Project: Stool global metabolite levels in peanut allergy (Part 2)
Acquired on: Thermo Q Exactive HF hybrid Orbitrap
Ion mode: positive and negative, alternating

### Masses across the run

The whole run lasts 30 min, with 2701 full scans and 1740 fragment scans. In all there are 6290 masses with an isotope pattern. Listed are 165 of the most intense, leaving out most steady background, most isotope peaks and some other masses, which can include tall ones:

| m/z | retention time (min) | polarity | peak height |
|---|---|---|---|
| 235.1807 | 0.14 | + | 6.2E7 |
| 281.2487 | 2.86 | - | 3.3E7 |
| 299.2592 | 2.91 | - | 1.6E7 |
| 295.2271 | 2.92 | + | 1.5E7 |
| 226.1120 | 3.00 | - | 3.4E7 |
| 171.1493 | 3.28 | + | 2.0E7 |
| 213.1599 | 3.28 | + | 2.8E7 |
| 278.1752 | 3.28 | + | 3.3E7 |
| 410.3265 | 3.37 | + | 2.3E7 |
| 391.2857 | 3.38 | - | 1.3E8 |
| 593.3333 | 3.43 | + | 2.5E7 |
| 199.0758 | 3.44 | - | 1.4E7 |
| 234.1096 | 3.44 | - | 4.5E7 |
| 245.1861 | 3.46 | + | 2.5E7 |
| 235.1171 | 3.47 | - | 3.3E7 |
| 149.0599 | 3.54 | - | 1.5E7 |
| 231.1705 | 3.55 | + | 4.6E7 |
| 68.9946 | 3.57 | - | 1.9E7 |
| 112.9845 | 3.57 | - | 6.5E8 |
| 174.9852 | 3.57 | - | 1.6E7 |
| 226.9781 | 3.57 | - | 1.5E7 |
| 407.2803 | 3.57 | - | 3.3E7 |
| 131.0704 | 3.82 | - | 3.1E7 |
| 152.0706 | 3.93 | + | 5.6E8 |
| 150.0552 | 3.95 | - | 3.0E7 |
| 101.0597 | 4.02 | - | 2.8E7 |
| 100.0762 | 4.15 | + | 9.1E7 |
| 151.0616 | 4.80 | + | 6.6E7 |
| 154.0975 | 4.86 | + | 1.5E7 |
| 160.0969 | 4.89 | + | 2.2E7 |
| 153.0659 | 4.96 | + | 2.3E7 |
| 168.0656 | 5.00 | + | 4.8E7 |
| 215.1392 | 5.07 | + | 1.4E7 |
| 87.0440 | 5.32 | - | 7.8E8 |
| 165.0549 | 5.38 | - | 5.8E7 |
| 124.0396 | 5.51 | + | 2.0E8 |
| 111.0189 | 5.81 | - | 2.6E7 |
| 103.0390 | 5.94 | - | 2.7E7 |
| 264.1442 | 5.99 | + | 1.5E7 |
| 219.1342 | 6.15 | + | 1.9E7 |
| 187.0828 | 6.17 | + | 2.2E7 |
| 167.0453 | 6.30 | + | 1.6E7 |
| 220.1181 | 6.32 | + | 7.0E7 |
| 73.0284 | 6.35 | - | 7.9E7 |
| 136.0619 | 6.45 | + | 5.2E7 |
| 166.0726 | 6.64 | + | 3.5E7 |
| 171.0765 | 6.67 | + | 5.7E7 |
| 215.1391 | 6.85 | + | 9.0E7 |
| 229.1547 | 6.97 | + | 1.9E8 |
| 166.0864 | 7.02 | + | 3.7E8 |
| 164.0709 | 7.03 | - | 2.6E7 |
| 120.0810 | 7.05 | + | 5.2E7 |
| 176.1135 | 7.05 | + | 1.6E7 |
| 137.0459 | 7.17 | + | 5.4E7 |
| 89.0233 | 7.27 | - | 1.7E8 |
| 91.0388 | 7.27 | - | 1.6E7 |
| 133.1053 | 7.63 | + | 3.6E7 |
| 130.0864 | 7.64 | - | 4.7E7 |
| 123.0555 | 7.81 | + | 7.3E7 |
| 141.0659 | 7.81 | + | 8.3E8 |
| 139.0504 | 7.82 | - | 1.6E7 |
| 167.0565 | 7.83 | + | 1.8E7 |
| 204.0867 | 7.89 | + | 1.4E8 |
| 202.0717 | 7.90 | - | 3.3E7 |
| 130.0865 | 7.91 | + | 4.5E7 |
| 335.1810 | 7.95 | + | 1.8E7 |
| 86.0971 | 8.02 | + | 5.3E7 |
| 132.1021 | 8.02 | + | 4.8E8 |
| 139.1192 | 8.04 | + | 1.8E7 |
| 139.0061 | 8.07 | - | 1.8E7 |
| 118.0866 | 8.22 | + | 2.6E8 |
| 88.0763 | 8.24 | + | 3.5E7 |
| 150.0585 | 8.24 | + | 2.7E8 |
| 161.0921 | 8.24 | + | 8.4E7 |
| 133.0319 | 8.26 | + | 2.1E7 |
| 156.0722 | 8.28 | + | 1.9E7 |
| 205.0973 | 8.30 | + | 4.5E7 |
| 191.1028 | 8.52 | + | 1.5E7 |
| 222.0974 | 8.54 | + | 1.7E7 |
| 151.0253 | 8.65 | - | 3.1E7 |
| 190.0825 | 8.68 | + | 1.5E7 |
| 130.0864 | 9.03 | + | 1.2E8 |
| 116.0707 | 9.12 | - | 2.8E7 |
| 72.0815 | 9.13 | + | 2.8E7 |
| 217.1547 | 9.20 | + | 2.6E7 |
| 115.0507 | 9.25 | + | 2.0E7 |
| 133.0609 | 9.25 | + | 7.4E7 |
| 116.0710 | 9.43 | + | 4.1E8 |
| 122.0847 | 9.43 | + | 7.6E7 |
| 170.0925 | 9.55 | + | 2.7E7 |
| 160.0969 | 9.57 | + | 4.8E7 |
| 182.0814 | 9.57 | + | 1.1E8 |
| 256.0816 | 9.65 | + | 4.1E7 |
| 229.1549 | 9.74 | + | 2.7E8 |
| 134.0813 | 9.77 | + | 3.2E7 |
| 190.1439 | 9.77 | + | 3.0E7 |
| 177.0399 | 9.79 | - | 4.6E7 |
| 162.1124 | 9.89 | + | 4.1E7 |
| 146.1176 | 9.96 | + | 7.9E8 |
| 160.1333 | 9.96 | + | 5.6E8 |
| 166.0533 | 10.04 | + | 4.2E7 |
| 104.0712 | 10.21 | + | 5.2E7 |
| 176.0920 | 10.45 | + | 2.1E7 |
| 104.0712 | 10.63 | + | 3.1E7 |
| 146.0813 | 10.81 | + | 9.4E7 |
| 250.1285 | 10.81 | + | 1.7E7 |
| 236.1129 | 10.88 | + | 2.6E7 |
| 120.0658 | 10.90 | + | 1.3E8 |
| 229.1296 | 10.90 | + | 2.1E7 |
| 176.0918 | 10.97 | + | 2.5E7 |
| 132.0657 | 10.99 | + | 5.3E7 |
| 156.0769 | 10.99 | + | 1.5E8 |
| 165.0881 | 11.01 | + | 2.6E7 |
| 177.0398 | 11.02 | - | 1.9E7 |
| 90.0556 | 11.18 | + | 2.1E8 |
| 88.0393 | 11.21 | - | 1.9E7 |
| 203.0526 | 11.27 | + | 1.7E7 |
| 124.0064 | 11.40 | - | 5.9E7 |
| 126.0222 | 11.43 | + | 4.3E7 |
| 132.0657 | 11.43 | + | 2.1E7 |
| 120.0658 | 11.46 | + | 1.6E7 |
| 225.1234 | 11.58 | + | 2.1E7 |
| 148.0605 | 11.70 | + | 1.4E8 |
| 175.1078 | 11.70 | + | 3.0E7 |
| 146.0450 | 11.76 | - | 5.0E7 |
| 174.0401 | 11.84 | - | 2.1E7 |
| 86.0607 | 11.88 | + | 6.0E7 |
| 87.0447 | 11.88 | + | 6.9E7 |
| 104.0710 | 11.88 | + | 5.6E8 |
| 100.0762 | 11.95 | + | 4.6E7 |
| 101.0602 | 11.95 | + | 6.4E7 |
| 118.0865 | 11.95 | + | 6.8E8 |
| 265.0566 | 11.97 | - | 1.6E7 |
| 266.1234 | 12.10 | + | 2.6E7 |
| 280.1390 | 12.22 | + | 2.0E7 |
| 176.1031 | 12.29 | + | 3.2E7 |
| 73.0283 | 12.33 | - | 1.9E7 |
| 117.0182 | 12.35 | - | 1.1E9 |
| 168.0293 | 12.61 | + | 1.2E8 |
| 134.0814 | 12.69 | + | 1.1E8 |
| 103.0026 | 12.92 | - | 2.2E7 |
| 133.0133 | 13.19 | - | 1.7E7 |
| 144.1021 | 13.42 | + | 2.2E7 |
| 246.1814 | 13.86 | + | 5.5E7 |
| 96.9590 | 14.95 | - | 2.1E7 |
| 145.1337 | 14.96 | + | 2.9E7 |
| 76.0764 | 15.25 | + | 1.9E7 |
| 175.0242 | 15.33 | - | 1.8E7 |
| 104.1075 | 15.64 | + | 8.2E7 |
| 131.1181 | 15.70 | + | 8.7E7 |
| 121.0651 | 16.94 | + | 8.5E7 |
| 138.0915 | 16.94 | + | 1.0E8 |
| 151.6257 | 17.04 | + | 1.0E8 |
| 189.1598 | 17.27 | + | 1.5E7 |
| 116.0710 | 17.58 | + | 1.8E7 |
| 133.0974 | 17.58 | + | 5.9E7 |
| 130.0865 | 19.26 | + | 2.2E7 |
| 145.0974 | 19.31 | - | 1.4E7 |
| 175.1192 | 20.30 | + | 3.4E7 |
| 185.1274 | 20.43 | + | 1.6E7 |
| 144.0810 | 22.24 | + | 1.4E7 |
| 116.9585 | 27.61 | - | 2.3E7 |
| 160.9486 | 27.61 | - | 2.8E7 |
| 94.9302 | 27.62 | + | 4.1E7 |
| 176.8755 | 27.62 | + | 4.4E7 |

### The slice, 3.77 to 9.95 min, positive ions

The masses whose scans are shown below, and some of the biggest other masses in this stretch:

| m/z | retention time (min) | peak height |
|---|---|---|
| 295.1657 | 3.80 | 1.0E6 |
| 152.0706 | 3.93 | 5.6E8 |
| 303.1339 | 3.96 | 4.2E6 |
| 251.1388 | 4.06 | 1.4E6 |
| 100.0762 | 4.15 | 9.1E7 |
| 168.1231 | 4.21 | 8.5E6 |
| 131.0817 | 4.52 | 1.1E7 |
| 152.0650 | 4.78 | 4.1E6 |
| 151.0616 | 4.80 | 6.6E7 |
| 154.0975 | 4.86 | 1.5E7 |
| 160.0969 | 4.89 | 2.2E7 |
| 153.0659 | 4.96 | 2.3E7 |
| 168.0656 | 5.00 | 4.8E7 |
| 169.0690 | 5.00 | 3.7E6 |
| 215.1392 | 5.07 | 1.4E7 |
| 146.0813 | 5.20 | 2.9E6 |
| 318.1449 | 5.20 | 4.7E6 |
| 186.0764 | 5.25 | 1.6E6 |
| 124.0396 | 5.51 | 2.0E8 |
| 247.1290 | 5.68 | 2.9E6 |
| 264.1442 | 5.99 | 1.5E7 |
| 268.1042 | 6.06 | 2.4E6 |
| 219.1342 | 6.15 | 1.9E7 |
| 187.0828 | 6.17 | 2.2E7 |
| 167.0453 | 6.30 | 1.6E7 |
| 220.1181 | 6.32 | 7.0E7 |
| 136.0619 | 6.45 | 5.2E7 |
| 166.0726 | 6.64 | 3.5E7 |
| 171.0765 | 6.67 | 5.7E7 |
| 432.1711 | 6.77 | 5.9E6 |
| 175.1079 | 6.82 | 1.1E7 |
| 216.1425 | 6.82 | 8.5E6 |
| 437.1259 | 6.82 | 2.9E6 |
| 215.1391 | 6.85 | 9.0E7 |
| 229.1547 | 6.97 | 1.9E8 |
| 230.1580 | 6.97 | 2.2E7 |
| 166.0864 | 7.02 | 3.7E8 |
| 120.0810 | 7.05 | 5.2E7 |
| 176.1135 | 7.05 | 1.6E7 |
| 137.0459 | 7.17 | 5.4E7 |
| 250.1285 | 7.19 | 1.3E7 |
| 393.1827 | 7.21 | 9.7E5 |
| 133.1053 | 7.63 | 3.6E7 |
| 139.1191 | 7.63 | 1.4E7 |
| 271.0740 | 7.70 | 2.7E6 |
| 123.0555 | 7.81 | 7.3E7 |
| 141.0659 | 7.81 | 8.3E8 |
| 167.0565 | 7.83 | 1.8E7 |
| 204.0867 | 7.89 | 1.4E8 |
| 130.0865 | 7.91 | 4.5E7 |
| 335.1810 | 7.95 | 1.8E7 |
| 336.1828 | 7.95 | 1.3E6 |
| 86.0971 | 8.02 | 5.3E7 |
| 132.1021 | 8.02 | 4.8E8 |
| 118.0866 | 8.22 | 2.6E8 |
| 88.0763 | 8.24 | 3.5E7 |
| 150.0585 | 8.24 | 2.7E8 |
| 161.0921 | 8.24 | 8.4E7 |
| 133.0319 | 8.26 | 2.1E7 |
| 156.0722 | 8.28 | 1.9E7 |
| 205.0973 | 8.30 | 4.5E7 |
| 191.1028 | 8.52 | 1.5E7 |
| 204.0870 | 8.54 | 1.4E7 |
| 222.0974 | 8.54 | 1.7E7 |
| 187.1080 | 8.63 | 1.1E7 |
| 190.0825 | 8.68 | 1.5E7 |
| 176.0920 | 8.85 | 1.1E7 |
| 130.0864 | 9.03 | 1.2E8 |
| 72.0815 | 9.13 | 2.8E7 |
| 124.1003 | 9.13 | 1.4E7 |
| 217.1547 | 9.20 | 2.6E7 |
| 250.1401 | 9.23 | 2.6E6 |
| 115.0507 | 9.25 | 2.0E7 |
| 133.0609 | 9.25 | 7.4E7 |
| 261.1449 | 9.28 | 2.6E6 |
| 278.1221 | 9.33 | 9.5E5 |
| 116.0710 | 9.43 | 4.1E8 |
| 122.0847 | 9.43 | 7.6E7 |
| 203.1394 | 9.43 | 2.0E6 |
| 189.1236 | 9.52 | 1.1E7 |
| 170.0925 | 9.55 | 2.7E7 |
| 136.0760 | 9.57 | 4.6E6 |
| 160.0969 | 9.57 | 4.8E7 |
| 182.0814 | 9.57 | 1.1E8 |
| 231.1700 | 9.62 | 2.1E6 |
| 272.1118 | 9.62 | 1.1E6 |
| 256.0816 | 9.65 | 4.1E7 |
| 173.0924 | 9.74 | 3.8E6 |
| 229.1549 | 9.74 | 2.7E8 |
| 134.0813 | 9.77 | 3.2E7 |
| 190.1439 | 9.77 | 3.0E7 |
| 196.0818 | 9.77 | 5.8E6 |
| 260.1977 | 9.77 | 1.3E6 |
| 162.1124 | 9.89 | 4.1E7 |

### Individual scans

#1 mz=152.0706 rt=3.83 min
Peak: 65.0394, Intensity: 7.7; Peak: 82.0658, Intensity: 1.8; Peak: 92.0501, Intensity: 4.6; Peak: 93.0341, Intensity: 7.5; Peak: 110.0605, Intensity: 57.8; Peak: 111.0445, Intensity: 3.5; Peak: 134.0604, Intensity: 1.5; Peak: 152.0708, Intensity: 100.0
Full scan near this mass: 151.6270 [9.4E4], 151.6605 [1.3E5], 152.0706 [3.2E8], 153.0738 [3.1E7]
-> [M+H]+ of Acetaminophen (C8H9NO2); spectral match. CC(=O)Nc1ccc(O)cc1 The spectrum does not separate it from 2-Acetamidophenol (CC(=O)Nc1ccccc1O). Belongs to Benzenoids / Phenols.
Peak assignments: 152.0708 precursor | 134.0604 C8H8NO+ | 111.0445 C6H7O2+ | 110.0605 C6H8NO+ | 93.0341 C6H5O+ | 92.0501 C6H6N+ | 82.0658 C5H8N+ | 65.0394 C5H5+

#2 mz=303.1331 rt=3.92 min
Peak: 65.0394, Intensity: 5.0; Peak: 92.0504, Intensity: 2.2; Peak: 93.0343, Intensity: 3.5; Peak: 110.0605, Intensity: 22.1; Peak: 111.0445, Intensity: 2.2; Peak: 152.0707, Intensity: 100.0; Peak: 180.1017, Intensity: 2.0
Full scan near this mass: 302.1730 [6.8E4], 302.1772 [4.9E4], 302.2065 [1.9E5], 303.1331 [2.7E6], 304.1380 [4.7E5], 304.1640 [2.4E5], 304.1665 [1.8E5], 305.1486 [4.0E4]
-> Comes out with scan 1, and together they fit one molecule, C8H9NO2, as [M+H]+ there and [2M+H]+ here. [2M+H]+ of C8H9NO2, probably Acetaminophen, CC(=O)Nc1ccc(O)cc1. This ion alone may not settle the call. (p = 0.84).
Peak assignments: 152.0707 C8H10NO2+ | 110.0605 C6H8NO+ (piece *Nc1ccc(O)cc1) | 65.0394 C5H5+

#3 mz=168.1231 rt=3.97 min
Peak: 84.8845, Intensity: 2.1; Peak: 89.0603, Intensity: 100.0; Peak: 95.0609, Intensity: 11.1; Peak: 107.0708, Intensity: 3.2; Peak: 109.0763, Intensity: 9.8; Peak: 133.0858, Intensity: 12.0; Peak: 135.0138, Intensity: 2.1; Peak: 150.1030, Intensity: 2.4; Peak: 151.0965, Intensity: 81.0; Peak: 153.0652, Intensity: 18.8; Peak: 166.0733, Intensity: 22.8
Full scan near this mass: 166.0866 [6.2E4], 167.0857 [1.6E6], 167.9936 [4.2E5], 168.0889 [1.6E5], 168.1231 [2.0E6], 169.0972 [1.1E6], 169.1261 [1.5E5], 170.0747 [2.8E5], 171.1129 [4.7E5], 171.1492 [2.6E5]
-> Likely formula C6H14O4 ([M+NH4]+, ion C6H18NO4+). A better scan would help confirm this. (p = 0.91).
Ranked candidates for C6H14O4 [M+NH4]+: 0.43 Triethylene glycol, OCCOCCOCCO | 0.57 other
Peak assignments: 151.0965 C6H15O4+ | 133.0858 C6H13O3+ | 89.0603 C4H9O2+

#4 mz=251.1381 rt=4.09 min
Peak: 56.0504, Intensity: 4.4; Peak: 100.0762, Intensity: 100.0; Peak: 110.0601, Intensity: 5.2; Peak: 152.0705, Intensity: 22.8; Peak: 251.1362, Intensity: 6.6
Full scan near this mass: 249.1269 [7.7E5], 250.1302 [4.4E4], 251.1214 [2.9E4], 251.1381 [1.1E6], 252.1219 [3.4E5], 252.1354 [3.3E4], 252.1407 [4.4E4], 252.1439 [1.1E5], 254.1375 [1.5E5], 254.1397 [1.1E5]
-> By mass alone: 110.0601 C6H8NO+, 100.0762 C5H10NO+.

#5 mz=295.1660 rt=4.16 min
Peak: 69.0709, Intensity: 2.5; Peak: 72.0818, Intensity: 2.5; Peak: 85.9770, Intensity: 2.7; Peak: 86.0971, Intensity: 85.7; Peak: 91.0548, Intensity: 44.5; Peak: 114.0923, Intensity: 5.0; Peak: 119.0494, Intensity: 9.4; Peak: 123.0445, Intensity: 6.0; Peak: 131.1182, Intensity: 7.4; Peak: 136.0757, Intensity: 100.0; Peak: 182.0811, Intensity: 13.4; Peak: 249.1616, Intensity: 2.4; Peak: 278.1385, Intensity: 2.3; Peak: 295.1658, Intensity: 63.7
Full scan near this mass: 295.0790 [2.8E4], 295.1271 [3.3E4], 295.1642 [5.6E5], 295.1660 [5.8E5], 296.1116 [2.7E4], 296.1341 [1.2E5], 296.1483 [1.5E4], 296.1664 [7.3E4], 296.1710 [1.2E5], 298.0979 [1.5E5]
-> [M+H]+ of C15H22N2O4; probably Ile-Tyr, CCC(C)C(N)C(=O)NC(Cc1ccc(O)cc1)C(=O)O or a near isomer. (p = 0.73) Likely class: Carboxylic acids and derivatives. The spectrum may be mixed.
Peak assignments: 295.1658 precursor | 182.0811 C9H12NO3+ | 136.0757 C8H10NO+ | 131.1182 C6H15N2O+ | 123.0445 C7H7O2+ | 119.0494 C8H7O+ | 114.0923 C6H12NO+ | 91.0548 C7H7+ | 86.0971 C5H12N+

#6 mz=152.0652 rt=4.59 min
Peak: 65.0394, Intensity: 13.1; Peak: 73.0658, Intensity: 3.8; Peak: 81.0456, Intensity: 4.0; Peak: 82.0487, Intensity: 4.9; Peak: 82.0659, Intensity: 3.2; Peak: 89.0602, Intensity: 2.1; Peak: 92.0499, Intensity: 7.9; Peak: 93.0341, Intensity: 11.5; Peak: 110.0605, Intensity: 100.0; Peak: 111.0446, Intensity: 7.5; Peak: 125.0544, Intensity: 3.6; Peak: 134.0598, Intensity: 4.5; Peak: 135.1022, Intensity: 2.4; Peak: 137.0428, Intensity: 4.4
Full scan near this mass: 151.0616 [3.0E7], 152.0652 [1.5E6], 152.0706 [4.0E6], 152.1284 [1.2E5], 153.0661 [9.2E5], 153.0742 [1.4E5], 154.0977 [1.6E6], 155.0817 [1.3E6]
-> Best ion formula, uncertain: C6H7N4O+. The selected precursor is its M+1 isotope peak. The spectrum may be mixed.

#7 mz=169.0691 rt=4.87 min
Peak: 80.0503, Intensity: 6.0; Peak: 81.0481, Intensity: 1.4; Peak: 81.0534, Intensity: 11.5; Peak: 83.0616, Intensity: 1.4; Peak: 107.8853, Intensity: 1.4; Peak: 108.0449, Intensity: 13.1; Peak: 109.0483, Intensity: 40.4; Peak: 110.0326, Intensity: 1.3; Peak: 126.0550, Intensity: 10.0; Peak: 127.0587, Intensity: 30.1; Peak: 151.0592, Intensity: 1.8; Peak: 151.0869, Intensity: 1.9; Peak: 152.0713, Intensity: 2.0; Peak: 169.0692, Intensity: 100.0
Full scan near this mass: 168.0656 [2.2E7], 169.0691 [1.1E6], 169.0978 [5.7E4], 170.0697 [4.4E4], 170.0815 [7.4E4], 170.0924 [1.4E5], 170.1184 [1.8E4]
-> Losses from the precursor: C2H2O to 127.0587, C2H4O2 to 109.0483.

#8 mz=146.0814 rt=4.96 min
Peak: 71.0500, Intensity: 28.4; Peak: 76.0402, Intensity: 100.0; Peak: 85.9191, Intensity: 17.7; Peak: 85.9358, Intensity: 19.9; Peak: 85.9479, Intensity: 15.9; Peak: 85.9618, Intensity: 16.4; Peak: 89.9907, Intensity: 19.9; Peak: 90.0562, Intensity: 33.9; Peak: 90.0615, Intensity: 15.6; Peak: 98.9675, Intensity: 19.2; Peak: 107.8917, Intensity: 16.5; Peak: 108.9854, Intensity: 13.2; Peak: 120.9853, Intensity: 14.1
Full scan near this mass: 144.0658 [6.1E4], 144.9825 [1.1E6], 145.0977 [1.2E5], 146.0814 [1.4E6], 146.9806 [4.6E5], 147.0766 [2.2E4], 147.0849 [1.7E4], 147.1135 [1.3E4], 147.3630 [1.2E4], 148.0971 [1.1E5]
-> Likely formula C6H11NO3 ([M+H]+, ion C6H12NO3+). Much of the strong signal is not assigned to this ion.

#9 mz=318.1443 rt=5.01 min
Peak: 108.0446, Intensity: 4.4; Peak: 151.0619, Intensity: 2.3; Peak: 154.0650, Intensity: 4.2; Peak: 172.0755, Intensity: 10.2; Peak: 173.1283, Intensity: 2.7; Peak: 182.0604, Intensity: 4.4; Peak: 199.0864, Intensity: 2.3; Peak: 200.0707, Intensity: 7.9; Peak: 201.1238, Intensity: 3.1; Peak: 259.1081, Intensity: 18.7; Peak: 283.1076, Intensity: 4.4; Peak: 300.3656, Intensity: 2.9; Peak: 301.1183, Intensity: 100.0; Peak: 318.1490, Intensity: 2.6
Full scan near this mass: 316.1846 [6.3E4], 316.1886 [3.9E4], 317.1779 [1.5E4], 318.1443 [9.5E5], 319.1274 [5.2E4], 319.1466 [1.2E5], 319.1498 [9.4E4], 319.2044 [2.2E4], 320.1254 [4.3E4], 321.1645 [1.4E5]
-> Tentatively CC(=O)Nc1ccc(O)c(-c2cc(NC(C)=O)ccc2O)c1 (C16H16N2O4, [M+NH4]+). (p = 0.57).
Ranked candidates for C16H16N2O4 [M+NH4]+: 0.57 CC(=O)Nc1ccc(O)c(-c2cc(NC(C)=O)ccc2O)c1 | 0.08 CC(=O)Nc1cc(-c2ccc(O)c(NC(C)=O)c2)ccc1O | 0.35 other
Peak assignments: 318.1490 precursor | 301.1183 C16H17N2O4+ | 283.1076 C16H15N2O3+ | 259.1081 C14H15N2O3+ | 200.0707 C12H10NO2+ | 182.0604 C12H8NO+ | 172.0755 C11H10NO+ | 154.0650 C11H8N+ | 108.0446 C6H6NO+

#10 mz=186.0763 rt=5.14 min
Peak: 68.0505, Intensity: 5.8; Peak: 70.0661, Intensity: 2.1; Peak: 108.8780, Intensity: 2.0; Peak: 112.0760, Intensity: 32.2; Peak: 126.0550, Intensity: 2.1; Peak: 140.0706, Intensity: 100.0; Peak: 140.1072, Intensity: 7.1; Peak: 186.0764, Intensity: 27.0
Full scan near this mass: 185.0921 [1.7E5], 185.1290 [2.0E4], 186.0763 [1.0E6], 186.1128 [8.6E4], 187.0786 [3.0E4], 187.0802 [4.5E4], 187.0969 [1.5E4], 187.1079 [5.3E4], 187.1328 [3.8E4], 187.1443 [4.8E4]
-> Likely formula C8H11NO4 ([M+H]+, ion C8H12NO4+). (p = 0.87).
Ranked candidates for C8H11NO4 [M+H]+: 0.09 CC(=O)CN1C(=O)CCC1C(=O)O (in silico) | 0.05 1-(2-oxopropanoyl)pyrrolidine-2-carboxylic acid, CC(=O)C(=O)N1CCCC1C(=O)O | 0.86 other
Peak assignments: 186.0764 precursor | 140.0706 C7H10NO2+ | 112.0760 C6H10NO+ | 68.0505 C4H6N+

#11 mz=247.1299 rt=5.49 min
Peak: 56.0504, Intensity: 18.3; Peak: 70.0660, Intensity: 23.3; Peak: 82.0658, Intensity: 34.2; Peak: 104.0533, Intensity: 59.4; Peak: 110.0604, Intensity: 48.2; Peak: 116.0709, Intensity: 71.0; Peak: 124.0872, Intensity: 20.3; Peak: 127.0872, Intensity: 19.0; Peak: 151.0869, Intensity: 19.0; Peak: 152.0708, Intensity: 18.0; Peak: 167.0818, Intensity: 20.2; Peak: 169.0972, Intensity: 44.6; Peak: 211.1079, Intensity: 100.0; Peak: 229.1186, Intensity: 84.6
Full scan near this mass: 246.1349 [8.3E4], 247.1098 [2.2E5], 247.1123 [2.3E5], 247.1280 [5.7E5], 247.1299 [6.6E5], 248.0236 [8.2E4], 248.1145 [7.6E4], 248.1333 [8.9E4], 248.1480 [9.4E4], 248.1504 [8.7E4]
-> [M+H]+ of C10H18N2O5; a weak lead is 2,4-diacetamido-2,4,6-trideoxy-altrose, CC(=O)NC1C(C)OC(O)C(NC(C)=O)C1O or something close to it. (p = 0.51) The spectrum may be mixed.
Ranked candidates for C10H18N2O5 [M+H]+: 0.34 2,4-diacetamido-2,4,6-trideoxy-altrose, CC(=O)NC1C(C)OC(O)C(NC(C)=O)C1O | 0.15 CC(=O)NC1C(O)OC(C)C(O)C1NC(C)=O | 0.08 CC(=O)NC(C(O)O)C1OC(C)C1NC(C)=O | 0.03 CC(=O)NC1(NC(C)=O)C(O)CC(O)OC1C | 0.40 other
Peak assignments: 229.1186 C10H17N2O4+ | 211.1079 C10H15N2O3+ | 169.0972 C8H13N2O2+ | 167.0818 C8H11N2O2+ | 152.0708 C8H10NO2+ | 151.0869 C8H11N2O+ | 127.0872 C6H11N2O+ | 116.0709 C5H10NO2+ | 110.0604 C6H8NO+ | 82.0658 C5H8N+ | 70.0660 C4H8N+ | 56.0504 C3H6N+

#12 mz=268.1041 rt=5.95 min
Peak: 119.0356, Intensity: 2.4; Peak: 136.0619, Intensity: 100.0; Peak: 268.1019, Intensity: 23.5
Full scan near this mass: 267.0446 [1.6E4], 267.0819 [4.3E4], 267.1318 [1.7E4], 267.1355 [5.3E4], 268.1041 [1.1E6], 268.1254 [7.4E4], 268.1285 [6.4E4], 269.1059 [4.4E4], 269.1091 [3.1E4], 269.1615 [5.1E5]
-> Likely formula C10H13N5O4 ([M+H]+, ion C10H14N5O4+). (p = 0.72). Likely class: Purine nucleosides.
Ranked candidates for C10H13N5O4 [M+H]+: 0.32 Adenosine, Nc1ncnc2c1ncn2C1OC(CO)C(O)C1O | 0.04 2-(hydroxymethyl)-5-(2-imino-1H-purin-9-yl)oxolane-3,4-diol, N=c1nc2c(c[nH]1)ncn2C1OC(CO)C(O)C1O | 0.64 other
Peak assignments: 268.1019 precursor | 136.0619 C5H6N5+

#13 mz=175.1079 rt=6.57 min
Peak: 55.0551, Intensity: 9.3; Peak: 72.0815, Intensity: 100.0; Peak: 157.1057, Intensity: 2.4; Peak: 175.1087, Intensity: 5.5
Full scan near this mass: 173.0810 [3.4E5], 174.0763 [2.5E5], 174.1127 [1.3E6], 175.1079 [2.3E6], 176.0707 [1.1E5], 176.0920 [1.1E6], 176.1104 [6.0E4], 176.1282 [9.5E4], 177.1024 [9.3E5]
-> [M+H]+ of C7H14N2O3; a weak lead is Gly-Val, CC(C)C(NC(=O)CN)C(=O)O or something close to it. (p = 0.52). Likely class: Carboxylic acids and derivatives.
Peak assignments: 175.1087 precursor | 72.0815 C4H10N+ | 55.0551 C4H7+

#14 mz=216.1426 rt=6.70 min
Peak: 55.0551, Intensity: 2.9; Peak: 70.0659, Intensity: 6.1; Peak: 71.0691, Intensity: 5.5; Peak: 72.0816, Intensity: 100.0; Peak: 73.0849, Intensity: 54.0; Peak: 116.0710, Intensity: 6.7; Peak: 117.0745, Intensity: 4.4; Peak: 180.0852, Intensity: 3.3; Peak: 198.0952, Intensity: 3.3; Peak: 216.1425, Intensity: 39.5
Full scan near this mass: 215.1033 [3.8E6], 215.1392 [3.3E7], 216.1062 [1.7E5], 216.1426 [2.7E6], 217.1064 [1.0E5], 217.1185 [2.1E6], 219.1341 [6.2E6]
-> [M+H]+ of C10H18N2O3; probably Valylproline, CC(C)C(N)C(=O)N1CCCC1C(=O)O or a near isomer. (p = 0.71) Likely class: Carboxylic acids and derivatives. The selected precursor is its M+1 isotope peak.

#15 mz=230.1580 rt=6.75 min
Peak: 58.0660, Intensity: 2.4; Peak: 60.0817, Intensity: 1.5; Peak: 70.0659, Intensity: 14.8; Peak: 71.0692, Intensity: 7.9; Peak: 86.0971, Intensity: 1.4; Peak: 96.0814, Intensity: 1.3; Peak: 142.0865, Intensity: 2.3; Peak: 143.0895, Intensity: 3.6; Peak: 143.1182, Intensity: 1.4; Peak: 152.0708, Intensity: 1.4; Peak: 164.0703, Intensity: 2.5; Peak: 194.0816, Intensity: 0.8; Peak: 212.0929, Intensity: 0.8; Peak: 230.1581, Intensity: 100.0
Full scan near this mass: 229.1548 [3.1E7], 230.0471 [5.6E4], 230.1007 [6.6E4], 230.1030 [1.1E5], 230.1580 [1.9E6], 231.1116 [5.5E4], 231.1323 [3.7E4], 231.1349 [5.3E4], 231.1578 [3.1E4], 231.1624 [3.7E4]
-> Ion formula C11H21N2O3+; adduct and structure open. (p = 0.97) Likely class: Carboxylic acids and derivatives. The selected precursor is its M+1 isotope peak.

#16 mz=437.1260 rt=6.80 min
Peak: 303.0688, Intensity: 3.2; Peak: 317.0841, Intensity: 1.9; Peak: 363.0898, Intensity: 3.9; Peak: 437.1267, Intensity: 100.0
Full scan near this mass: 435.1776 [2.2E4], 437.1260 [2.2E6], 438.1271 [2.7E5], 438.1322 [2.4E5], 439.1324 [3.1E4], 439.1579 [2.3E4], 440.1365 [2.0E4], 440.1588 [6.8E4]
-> Likely formula C15H26O13 ([M+Na]+, ion C15H26NaO13+). (p = 0.73).
Ranked candidates for C15H26O13 [M+Na]+: 0.45 O=C(CC(O)(CC(=O)OCC(O)CO)C(=O)OCC(O)CO)OCC(O)CO | 0.55 other
Peak assignments: 437.1267 precursor | 363.0898 C12H20NaO11+ | 317.0841 C11H18NaO9+ | 303.0688 C10H16NaO9+

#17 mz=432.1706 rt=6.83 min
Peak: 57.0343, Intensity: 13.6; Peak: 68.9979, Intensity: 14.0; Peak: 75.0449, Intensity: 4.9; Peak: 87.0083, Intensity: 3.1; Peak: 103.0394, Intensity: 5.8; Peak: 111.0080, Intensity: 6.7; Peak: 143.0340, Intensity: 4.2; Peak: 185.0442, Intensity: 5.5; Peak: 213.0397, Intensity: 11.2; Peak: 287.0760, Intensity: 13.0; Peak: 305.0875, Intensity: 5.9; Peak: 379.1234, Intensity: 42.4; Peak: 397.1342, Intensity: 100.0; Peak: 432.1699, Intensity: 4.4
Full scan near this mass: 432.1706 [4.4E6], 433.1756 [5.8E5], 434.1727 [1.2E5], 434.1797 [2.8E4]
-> Appears at about the same time as scan 16, and together they fit one molecule, C15H26O13, as [M+Na]+ there and [M+NH4]+ here. Tentatively O=C(CC(O)(CC(=O)OCC(O)CO)C(=O)OCC(O)CO)OCC(O)CO (C15H26O13, [M+NH4]+). (p = 0.68).
Ranked candidates for C15H26O13 [M+NH4]+: 0.68 O=C(CC(O)(CC(=O)OCC(O)CO)C(=O)OCC(O)CO)OCC(O)CO | 0.32 other
Peak assignments: 432.1699 precursor | 397.1342 C15H25O12+ | 379.1234 C15H23O11+ | 305.0875 C12H17O9+ | 287.0760 C12H15O8+ | 213.0397 C9H9O6+ | 185.0442 C8H9O5+ | 143.0340 C6H7O4+ | 111.0080 C5H3O3+ | 103.0394 C4H7O3+ | 75.0449 C3H7O2+ | 68.9979 C3HO2+ | 57.0343 C3H5O+

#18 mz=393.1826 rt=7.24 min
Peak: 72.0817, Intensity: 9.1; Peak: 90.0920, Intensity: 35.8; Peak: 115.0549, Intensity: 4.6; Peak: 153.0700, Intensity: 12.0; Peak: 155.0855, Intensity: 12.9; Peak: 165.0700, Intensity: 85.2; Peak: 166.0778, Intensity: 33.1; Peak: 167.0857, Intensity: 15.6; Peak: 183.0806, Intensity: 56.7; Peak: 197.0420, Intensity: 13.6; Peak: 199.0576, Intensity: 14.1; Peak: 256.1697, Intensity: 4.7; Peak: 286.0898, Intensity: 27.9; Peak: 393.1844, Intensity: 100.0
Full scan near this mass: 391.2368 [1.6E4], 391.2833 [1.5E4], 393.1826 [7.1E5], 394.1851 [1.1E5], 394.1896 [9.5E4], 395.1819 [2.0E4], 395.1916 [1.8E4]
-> By mass alone: 155.0855 C12H11+, 115.0549 C9H7+, 90.0920 C4H12NO+.

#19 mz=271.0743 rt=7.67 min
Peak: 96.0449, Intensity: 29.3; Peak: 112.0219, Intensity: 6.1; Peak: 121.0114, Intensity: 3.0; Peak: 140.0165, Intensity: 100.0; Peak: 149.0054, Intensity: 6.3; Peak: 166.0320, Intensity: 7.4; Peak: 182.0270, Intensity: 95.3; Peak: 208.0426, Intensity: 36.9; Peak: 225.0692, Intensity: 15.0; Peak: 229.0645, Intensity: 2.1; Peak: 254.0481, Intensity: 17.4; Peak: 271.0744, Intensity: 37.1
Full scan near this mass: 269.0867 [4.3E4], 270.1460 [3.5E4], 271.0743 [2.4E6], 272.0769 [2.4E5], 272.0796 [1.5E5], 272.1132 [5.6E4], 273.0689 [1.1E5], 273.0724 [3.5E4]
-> [M+H]+ of C11H14N2O4S, probably 3-(Cystein-S-yl)paracetamol, CC(=O)Nc1ccc(O)c(SCC(N)C(=O)O)c1. (p = 0.75). Likely class: Carboxylic acids and derivatives.
Ranked candidates for C11H14N2O4S [M+H]+: 0.75 3-(Cystein-S-yl)paracetamol, CC(=O)Nc1ccc(O)c(SCC(N)C(=O)O)c1 | 0.04 CC(=O)Nc1ccc(O)cc1SCC(N)C(=O)O | 0.21 other
Peak assignments: 271.0744 precursor | 254.0481 C11H12NO4S+ | 225.0692 C10H13N2O2S+ | 208.0426 C10H10NO2S+ | 182.0270 C8H8NO2S+ (piece *Sc1cc(NC(C)=O)ccc1O) | 166.0320 C8H8NOS+ | 149.0054 C8H5OS+ | 140.0165 C6H6NOS+ | 112.0219 C5H6NS+ | 96.0449 C5H6NO+

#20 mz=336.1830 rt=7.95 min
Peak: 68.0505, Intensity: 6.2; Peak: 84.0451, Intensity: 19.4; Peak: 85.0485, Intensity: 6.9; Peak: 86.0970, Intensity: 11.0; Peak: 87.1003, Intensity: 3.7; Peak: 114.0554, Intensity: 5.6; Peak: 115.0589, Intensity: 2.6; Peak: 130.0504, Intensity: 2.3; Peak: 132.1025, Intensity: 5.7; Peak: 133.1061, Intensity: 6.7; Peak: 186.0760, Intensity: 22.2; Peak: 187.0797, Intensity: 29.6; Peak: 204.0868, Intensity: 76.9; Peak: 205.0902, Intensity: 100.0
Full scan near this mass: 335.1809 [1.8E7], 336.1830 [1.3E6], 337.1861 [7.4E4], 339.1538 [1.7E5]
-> Candidate ion formulas, none certain: C15H30NO5S+, score 0.30. By mass alone: 132.1025 C6H14NO2+, 114.0554 C5H8NO2+, 86.0970 C5H12N+, 84.0451 C4H6NO+. Commonly read as 84.0451 (glutamate or glutamine fragment), though other structures fit.

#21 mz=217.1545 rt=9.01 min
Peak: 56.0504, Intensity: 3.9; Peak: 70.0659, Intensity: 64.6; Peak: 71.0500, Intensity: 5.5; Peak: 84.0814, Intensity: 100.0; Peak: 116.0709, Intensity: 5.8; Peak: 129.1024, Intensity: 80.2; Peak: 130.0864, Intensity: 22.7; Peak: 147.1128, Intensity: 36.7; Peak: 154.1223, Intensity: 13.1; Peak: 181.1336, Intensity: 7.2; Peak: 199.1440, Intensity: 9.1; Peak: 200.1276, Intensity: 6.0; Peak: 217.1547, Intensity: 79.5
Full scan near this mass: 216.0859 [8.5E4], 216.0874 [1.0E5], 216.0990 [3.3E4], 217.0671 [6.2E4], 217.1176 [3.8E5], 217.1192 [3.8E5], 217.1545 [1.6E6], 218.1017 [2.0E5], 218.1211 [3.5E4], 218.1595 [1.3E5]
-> C10H20N2O3, seen as [M+H]+. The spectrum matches Lys-C4:0, CCCC(=O)NC(CCCCN)C(=O)O (MSI level 2).
Peak assignments: 217.1547 precursor | 199.1440 C10H19N2O2+ | 181.1336 C10H17N2O+ | 154.1223 C9H16NO+ | 147.1128 C6H15N2O2+ (piece *NC(CCCCN)C(=O)O) | 130.0864 C6H12NO2+ (piece *C(CCCCN)C(=O)O) | 129.1024 C6H13N2O+ | 116.0709 C5H10NO2+ | 84.0814 C5H10N+ | 71.0500 C4H7O+ (piece *C(=O)CCC) | 70.0659 C4H8N+ | 56.0504 C3H6N+

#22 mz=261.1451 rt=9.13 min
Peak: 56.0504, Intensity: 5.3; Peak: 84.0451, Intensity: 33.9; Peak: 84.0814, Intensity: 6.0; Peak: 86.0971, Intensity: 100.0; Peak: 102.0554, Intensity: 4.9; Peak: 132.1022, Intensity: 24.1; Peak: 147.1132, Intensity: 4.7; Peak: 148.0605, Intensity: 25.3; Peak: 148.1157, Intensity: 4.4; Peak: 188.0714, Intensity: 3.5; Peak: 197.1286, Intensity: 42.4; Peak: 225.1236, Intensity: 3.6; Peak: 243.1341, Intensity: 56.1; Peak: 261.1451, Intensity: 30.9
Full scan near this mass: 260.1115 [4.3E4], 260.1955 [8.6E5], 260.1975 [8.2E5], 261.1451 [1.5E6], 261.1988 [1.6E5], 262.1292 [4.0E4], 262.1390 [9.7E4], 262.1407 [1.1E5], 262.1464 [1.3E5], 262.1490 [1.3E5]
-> Likely formula C11H20N2O5 ([M+H]+, ion C11H21N2O5+). (p = 0.98). Likely class: Carboxylic acids and derivatives.
Ranked candidates for C11H20N2O5 [M+H]+: 0.19 Glu-Leu, CC(C)CC(NC(=O)C(N)CCC(=O)O)C(=O)O | 0.10 glutamylisoleucine, CCC(C)C(NC(=O)C(N)CCC(=O)O)C(=O)O | 0.71 other
Peak assignments: 261.1451 precursor | 243.1341 C11H19N2O4+ | 197.1286 C10H17N2O2+ | 148.0605 C5H10NO4+ | 147.1132 C6H15N2O2+ | 132.1022 C6H14NO2+ | 102.0554 C4H8NO2+ | 86.0971 C5H12N+ | 84.0814 C5H10N+ | 84.0451 C4H6NO+ | 56.0504 C3H6N+

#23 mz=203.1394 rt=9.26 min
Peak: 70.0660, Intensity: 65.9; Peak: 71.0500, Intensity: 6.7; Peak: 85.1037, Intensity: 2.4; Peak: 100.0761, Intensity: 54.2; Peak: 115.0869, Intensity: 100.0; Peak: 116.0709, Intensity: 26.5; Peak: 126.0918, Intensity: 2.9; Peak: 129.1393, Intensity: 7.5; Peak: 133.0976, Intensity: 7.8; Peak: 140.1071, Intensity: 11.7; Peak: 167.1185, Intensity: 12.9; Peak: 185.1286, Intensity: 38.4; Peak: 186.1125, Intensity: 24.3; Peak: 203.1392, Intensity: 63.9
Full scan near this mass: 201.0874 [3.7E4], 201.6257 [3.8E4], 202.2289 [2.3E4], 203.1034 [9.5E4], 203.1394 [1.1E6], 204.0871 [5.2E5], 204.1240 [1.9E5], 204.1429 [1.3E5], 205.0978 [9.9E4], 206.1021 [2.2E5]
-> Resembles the [M+H]+ spectrum of C4:0 N-Acyl Lysine (CCCC(=O)NCCCCC(N)C(=O)O, m/z 217.1547); the precursor differs by -CH2. So [M+H]+ of C9H18N2O3. Suggests one CH2 fewer (demethylated form or lower homolog). Treat the relationship as a lead only.
Peak assignments: 203.1392 precursor | 186.1125 C9H16NO3+ | 185.1286 C9H17N2O2+ | 167.1185 C9H15N2O+ | 140.1071 C8H14NO+ | 133.0976 C5H13N2O2+ | 116.0709 C5H10NO2+ | 115.0869 C5H11N2O+ | 100.0761 C5H10NO+ | 71.0500 C4H7O+ | 70.0660 C4H8N+

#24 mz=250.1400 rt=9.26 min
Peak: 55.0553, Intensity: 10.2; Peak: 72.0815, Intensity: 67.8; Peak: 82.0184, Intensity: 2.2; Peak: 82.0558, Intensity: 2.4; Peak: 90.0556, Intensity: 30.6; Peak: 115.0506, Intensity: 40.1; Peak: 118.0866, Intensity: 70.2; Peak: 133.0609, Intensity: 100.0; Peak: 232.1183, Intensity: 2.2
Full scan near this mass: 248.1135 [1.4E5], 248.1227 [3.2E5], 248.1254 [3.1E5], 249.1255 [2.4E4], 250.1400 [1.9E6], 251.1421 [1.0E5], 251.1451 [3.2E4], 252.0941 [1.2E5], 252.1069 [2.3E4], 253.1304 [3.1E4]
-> C9H20N3O5+ fits the precursor's mass; [M+H]+ of C9H19N3O5. Structure not assigned.
Peak assignments: 133.0609 C4H9N2O3+ | 118.0866 C5H12NO2+ | 115.0506 C4H7N2O2+ | 90.0556 C3H8NO2+ | 72.0815 C4H10N+ | 55.0553 C4H7+

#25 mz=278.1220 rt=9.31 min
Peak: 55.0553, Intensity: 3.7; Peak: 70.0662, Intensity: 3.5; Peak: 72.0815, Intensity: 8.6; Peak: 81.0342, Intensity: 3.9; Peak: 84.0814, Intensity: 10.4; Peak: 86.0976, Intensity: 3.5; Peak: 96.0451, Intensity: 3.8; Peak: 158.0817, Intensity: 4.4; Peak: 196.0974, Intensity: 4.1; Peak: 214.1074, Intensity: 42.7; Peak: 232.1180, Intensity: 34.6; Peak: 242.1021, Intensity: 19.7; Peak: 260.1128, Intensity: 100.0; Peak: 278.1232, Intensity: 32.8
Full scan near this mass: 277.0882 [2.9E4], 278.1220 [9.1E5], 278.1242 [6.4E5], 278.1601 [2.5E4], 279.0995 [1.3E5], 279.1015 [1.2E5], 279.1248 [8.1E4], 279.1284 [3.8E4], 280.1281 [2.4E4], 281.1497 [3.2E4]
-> Likely formula C11H19NO7 ([M+H]+, ion C11H20NO7+). (p = 0.94). Likely class: Carboxylic acids and derivatives.
Ranked candidates for C11H19NO7 [M+H]+: 0.26 N-(1-Deoxy-1-fructosyl)proline, O=C(O)C1CCCN1CC1(O)OC(CO)C(O)C1O | 0.16 O=C(O)C1CCCN1CC1(O)OCC(O)C(O)C1O | 0.04 O=C(OCC1OC(O)C(O)C(O)C1O)C1CCCN1 | 0.04 O=CC(O)C(O)C(O)C(O)CN1CCCC1C(=O)O (in silico) | 0.50 other
Peak assignments: 278.1232 precursor | 260.1128 C11H18NO6+ | 242.1021 C11H16NO5+ | 232.1180 C10H18NO5+ | 214.1074 C10H16NO4+ | 196.0974 C10H14NO3+ | 158.0817 C7H12NO3+ | 84.0814 C5H10N+ | 72.0815 C4H10N+

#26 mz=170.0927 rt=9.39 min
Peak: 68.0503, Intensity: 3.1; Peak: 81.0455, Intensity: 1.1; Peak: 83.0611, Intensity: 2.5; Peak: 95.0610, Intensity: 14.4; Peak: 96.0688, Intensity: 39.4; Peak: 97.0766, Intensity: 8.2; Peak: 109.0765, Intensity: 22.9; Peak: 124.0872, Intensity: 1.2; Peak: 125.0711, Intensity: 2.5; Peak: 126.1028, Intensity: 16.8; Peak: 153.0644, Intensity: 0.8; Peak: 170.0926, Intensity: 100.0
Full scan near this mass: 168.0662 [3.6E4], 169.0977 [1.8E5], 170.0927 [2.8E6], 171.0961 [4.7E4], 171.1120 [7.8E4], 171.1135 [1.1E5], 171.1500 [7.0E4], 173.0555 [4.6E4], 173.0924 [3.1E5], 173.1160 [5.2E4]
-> [M+H]+ of 3-methylhistidine (C7H11N3O2); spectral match. Cn1cncc1CC(N)C(=O)O Ambiguous: 1-Methyl-L-histidine (Cn1cnc(CC(N)C(=O)O)c1) fits too. Belongs to Organic acids and derivatives / Carboxylic acids and derivatives.
Peak assignments: 170.0926 precursor | 126.1028 C6H12N3+ | 125.0711 C6H9N2O+ | 109.0765 C6H9N2+ | 97.0766 C5H9N2+ | 95.0610 C5H7N2+ | 83.0611 C4H7N2+ | 81.0455 C4H5N2+ | 68.0503 C4H6N+

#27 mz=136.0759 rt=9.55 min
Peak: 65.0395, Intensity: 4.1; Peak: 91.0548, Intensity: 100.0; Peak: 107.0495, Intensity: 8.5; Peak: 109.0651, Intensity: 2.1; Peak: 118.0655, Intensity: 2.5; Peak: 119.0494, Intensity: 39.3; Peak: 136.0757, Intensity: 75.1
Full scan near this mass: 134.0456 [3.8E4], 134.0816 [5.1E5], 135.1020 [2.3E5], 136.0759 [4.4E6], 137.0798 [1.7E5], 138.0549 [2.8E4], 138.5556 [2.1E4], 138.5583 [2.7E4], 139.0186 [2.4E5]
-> Ion formula C8H10NO+; adduct and structure open. (p = 1.00).
Peak assignments: 136.0757 precursor | 119.0494 C8H7O+ | 107.0495 C7H7O+ | 91.0548 C7H7+ | 65.0395 C5H5+

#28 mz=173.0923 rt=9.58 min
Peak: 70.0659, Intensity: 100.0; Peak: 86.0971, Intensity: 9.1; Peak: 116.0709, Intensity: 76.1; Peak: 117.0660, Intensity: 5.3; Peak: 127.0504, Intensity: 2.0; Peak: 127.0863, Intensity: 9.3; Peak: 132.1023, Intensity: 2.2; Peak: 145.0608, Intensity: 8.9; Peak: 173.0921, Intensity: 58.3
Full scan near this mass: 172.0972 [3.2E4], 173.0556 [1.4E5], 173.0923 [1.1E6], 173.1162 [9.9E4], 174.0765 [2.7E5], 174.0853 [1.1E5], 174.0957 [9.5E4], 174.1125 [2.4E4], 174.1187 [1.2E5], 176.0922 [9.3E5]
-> [M+H]+ of C7H12N2O3: Glycyl-L-proline, NCC(=O)N1CCCC1C(=O)O, or an isomer much like it. (p = 0.94). Likely class: Carboxylic acids and derivatives.
Peak assignments: 173.0921 precursor | 145.0608 C5H9N2O3+ | 127.0863 C6H11N2O+ | 117.0660 C4H9N2O2+ | 116.0709 C5H10NO2+ | 86.0971 C5H12N+ | 70.0659 C4H8N+

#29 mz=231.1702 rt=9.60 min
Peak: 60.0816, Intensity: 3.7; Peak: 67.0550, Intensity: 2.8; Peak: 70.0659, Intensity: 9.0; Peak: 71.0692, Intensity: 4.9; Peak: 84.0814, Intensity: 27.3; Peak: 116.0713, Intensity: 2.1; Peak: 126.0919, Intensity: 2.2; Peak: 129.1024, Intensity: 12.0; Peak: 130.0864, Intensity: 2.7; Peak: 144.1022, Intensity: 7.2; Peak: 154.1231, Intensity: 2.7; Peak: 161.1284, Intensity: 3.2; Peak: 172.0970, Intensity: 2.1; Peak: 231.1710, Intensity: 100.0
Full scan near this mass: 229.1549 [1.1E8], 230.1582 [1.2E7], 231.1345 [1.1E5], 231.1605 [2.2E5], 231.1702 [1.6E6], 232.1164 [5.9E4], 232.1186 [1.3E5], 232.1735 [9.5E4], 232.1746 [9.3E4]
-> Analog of Lys-C4:0 (CCCC(=O)NC(CCCCN)C(=O)O); mass difference +14.0157, +CH2. Formula C11H22N2O3, [M+H]+. The formula is firmer than the structure.
Peak assignments: 231.1710 precursor | 161.1284 C7H17N2O2+ | 154.1231 C9H16NO+ | 144.1022 C7H14NO2+ | 130.0864 C6H12NO2+ | 129.1024 C6H13N2O+ | 126.0919 C7H12NO+ | 116.0713 C5H10NO2+ | 84.0814 C5H10N+ | 70.0659 C4H8N+

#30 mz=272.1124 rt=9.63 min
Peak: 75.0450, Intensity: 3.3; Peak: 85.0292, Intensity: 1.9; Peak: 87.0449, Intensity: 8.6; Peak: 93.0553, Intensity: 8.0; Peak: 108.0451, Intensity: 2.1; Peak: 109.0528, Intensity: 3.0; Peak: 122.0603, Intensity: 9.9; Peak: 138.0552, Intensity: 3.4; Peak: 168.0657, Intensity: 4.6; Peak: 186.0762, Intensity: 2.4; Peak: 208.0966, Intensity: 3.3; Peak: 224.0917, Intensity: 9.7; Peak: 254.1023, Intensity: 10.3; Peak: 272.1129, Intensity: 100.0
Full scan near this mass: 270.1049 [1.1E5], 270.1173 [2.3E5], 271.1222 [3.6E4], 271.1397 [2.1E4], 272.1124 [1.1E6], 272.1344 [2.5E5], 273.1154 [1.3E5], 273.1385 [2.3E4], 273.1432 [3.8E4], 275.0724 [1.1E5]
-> Best ion formula, uncertain: C12H18NO6+. (p = 0.71).
Peak assignments: 272.1129 precursor | 254.1023 C12H16NO5+ | 224.0917 C11H14NO4+ | 208.0966 C11H14NO3+ | 186.0762 C8H12NO4+ | 168.0657 C8H10NO3+ | 138.0552 C7H8NO2+ | 122.0603 C7H8NO+ | 109.0528 C6H7NO+• | 108.0451 C6H6NO+ | 93.0553 C3H9O3+ | 87.0449 C4H7O2+ | 85.0292 C4H5O2+ | 75.0450 C3H7O2+

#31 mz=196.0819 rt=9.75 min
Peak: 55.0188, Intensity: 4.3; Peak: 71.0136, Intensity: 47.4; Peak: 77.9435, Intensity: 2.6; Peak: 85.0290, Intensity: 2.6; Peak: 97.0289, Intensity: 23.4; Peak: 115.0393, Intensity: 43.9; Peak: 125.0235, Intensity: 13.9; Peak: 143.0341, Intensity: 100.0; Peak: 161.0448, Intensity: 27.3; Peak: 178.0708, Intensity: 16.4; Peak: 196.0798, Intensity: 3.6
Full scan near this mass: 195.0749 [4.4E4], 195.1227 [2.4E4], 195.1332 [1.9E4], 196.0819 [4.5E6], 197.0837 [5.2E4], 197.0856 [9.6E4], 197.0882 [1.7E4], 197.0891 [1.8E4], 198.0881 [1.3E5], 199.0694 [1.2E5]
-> Likely formula C6H10O6 ([M+NH4]+, ion C6H14NO6+). (p = 0.97).
Ranked candidates for C6H10O6 [M+NH4]+: 0.40 Glucono-1,5-lactone, O=C1OC(CO)C(O)C(O)C1O | 0.07 galacto-hexodialdose, O=CC(O)C(O)C(O)C(O)C=O | 0.53 other
Peak assignments: 196.0798 precursor | 178.0708 C6H12NO5+ | 161.0448 C6H9O5+ | 143.0341 C6H7O4+ | 125.0235 C6H5O3+ | 115.0393 C5H7O3+ | 97.0289 C5H5O2+ | 71.0136 C3H3O2+ | 55.0188 C3H3O+

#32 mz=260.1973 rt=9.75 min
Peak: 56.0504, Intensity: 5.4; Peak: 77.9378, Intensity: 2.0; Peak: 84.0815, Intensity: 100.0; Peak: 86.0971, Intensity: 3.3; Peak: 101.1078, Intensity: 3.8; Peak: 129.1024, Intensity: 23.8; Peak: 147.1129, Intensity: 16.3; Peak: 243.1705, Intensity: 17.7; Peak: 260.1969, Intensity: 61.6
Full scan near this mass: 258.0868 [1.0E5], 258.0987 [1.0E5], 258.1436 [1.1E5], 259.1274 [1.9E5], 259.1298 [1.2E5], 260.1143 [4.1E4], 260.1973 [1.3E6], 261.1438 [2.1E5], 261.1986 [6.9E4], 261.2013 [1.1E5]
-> [M+H]+ of H-Lys-Leu-OH (C12H25N3O3); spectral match. OC(=O)C(CC(C)C)NC(=O)C(N)CCCCN Stereochemistry is not determined. Class: Organic acids and derivatives > Carboxylic acids and derivatives.
Peak assignments: 260.1969 precursor | 243.1705 C12H23N2O3+ | 147.1129 C6H15N2O2+ | 129.1024 C6H13N2O+ | 101.1078 C5H13N2+ | 86.0971 C5H12N+ | 84.0815 C5H10N+ | 56.0504 C3H6N+

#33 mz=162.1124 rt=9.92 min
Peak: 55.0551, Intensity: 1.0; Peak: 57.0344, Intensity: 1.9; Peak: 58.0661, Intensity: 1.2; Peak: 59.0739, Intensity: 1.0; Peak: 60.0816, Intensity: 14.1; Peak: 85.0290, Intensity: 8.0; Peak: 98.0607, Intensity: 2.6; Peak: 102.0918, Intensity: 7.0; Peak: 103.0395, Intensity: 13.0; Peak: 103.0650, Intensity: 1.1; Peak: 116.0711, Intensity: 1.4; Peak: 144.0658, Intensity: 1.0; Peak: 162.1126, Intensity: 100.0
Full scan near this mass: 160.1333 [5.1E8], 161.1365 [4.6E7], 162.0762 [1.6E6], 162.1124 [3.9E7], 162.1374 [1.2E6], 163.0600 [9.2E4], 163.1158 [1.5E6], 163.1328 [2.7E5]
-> Ion formula C7H16NO3+; adduct and structure open. (p = 1.00). Likely class: Organonitrogen compounds.
Peak assignments: 162.1126 precursor | 116.0711 C5H10NO2+ | 103.0395 C4H7O3+ | 102.0918 C5H12NO+ | 98.0607 C5H8NO+ | 85.0290 C4H5O2+ | 60.0816 C3H10N+ | 58.0661 C3H8N+ | 57.0344 C3H5O+ | 55.0551 C4H7+

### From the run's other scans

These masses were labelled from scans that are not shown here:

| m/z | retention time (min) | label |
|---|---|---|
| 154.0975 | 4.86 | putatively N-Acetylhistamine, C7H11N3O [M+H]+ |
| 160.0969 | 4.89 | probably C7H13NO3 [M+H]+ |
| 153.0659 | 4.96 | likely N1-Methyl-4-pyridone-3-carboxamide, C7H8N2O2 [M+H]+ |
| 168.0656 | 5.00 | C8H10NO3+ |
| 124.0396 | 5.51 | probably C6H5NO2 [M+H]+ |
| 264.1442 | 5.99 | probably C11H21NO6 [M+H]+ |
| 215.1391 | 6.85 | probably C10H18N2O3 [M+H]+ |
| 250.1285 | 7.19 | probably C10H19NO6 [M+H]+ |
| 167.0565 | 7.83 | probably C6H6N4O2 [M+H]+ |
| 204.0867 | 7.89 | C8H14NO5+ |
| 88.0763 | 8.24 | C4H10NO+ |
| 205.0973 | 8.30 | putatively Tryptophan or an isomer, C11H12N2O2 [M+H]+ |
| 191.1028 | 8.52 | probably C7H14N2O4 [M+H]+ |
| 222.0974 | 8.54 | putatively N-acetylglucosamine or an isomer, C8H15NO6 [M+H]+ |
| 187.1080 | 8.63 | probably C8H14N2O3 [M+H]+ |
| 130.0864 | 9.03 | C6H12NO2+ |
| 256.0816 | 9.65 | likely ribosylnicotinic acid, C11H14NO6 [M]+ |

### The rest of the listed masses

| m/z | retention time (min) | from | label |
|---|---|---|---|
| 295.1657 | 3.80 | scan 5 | likely Ile-Tyr or an isomer, C15H22N2O4 [M+H]+ (the spectrum may be mixed) |
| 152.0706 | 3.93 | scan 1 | putatively Acetaminophen or an isomer, C8H9NO2 [M+H]+ |
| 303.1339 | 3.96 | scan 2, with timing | probably [2M+H]+ of the molecule that gives 152.0706 (putatively Acetaminophen or an isomer) |
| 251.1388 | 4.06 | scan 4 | unlabelled |
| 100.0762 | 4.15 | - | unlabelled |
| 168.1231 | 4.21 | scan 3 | probably C6H14O4 [M+NH4]+, in a PEG-type series, so probably a contaminant |
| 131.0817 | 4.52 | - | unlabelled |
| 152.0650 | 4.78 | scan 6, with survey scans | probably an isotope peak of 151.0616 |
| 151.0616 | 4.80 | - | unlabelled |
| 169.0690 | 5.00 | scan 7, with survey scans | probably an isotope peak of 168.0656 |
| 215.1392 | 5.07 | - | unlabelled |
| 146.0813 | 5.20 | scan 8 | probably C6H11NO3 [M+H]+ (the spectrum may be mixed) |
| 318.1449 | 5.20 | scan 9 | tentatively CC(=O)Nc1ccc(O)c(-c2cc(NC(C)=O)ccc2O)c1, C16H16N2O4 [M+NH4]+ |
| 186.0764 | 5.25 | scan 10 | probably C8H11NO4 [M+H]+ |
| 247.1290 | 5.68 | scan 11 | tentatively 2,4-diacetamido-2,4,6-trideoxy-altrose or an isomer, C10H18N2O5 [M+H]+ (the spectrum may be mixed) |
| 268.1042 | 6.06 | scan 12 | probably C10H13N5O4 [M+H]+ |
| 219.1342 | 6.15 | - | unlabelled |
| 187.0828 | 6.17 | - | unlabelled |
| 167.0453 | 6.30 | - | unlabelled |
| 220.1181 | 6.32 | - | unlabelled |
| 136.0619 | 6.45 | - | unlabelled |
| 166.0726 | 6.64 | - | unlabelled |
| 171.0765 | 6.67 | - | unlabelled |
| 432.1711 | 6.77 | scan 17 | tentatively O=C(CC(O)(CC(=O)OCC(O)CO)C(=O)OCC(O)CO)OCC(O)CO, C15H26O13 [M+NH4]+ |
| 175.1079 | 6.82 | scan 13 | tentatively Gly-Val or an isomer, C7H14N2O3 [M+H]+ |
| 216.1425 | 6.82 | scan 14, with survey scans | probably an isotope peak of 215.1391 |
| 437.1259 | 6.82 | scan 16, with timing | probably [M+Na]+ of the molecule that gives 432.1711 (C15H26O13) |
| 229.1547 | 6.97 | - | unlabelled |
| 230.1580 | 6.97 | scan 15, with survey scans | probably an isotope peak of 229.1547 |
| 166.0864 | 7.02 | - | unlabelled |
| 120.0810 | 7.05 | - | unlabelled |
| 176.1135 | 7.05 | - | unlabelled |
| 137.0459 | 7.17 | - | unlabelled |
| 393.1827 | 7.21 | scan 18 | unlabelled |
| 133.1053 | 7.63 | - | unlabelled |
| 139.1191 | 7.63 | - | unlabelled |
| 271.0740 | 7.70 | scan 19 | likely 3-(Cystein-S-yl)paracetamol, C11H14N2O4S [M+H]+ |
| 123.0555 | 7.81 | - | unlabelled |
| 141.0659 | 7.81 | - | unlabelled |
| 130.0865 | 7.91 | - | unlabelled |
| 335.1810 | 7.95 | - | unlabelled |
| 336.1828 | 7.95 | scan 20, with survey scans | probably an isotope peak of 335.1810 |
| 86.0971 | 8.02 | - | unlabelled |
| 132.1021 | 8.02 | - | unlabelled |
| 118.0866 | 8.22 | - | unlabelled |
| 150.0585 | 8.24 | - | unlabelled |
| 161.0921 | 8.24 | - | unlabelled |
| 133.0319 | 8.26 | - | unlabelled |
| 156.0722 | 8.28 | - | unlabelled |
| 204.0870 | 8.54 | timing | probably [M+H-H2O]+ of the molecule that gives 222.0974 (putatively N-acetylglucosamine or an isomer) |
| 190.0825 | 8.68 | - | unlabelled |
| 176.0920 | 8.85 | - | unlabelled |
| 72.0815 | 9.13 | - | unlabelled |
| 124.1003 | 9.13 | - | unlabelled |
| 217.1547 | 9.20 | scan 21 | putatively Lys-C4:0, C10H20N2O3 [M+H]+ |
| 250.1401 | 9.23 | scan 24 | probably C9H19N3O5 [M+H]+ |
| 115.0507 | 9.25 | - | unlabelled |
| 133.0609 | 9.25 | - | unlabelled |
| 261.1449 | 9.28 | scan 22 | probably C11H20N2O5 [M+H]+ |
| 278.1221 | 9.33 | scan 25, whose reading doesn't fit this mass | unlabelled |
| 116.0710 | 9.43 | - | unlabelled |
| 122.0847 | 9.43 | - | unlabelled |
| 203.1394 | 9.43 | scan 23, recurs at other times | probably C9H18N2O3 [M+H]+ (perhaps background, or a peak's tail) |
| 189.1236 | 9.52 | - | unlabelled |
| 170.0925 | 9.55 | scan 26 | putatively 3-methylhistidine or an isomer, C7H11N3O2 [M+H]+ |
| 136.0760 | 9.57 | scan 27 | C8H10NO+ |
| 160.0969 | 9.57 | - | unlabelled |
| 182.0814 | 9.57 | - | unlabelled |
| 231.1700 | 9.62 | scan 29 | probably C11H22N2O3 [M+H]+ |
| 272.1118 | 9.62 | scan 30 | tentatively C12H18NO6+ |
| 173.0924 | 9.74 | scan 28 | Glycyl-L-proline or an isomer, C7H12N2O3 [M+H]+ |
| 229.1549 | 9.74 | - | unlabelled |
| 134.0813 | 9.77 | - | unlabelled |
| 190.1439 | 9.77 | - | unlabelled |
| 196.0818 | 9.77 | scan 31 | probably C6H10O6 [M+NH4]+ |
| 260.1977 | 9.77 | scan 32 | putatively H-Lys-Leu-OH or an isomer, C12H25N3O3 [M+H]+ |
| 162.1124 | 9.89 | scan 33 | C7H16NO3+ |

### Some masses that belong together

- At 3.93 min, 2 masses probably come from one molecule, putatively Acetaminophen or an isomer (C8H9NO2): 152.0706 [M+H]+ and 303.1339 [2M+H]+.
- At 6.77 min, 2 masses probably come from one molecule, tentatively O=C(CC(O)(CC(=O)OCC(O)CO)C(=O)OCC(O)CO)OCC(O)CO (C15H26O13): 432.1711 [M+NH4]+ and 437.1259 [M+Na]+.
- At 8.54 min, 2 masses probably come from one molecule, putatively N-acetylglucosamine or an isomer (C8H15NO6): 222.0974 [M+H]+ and 204.0870 [M+H-H2O]+.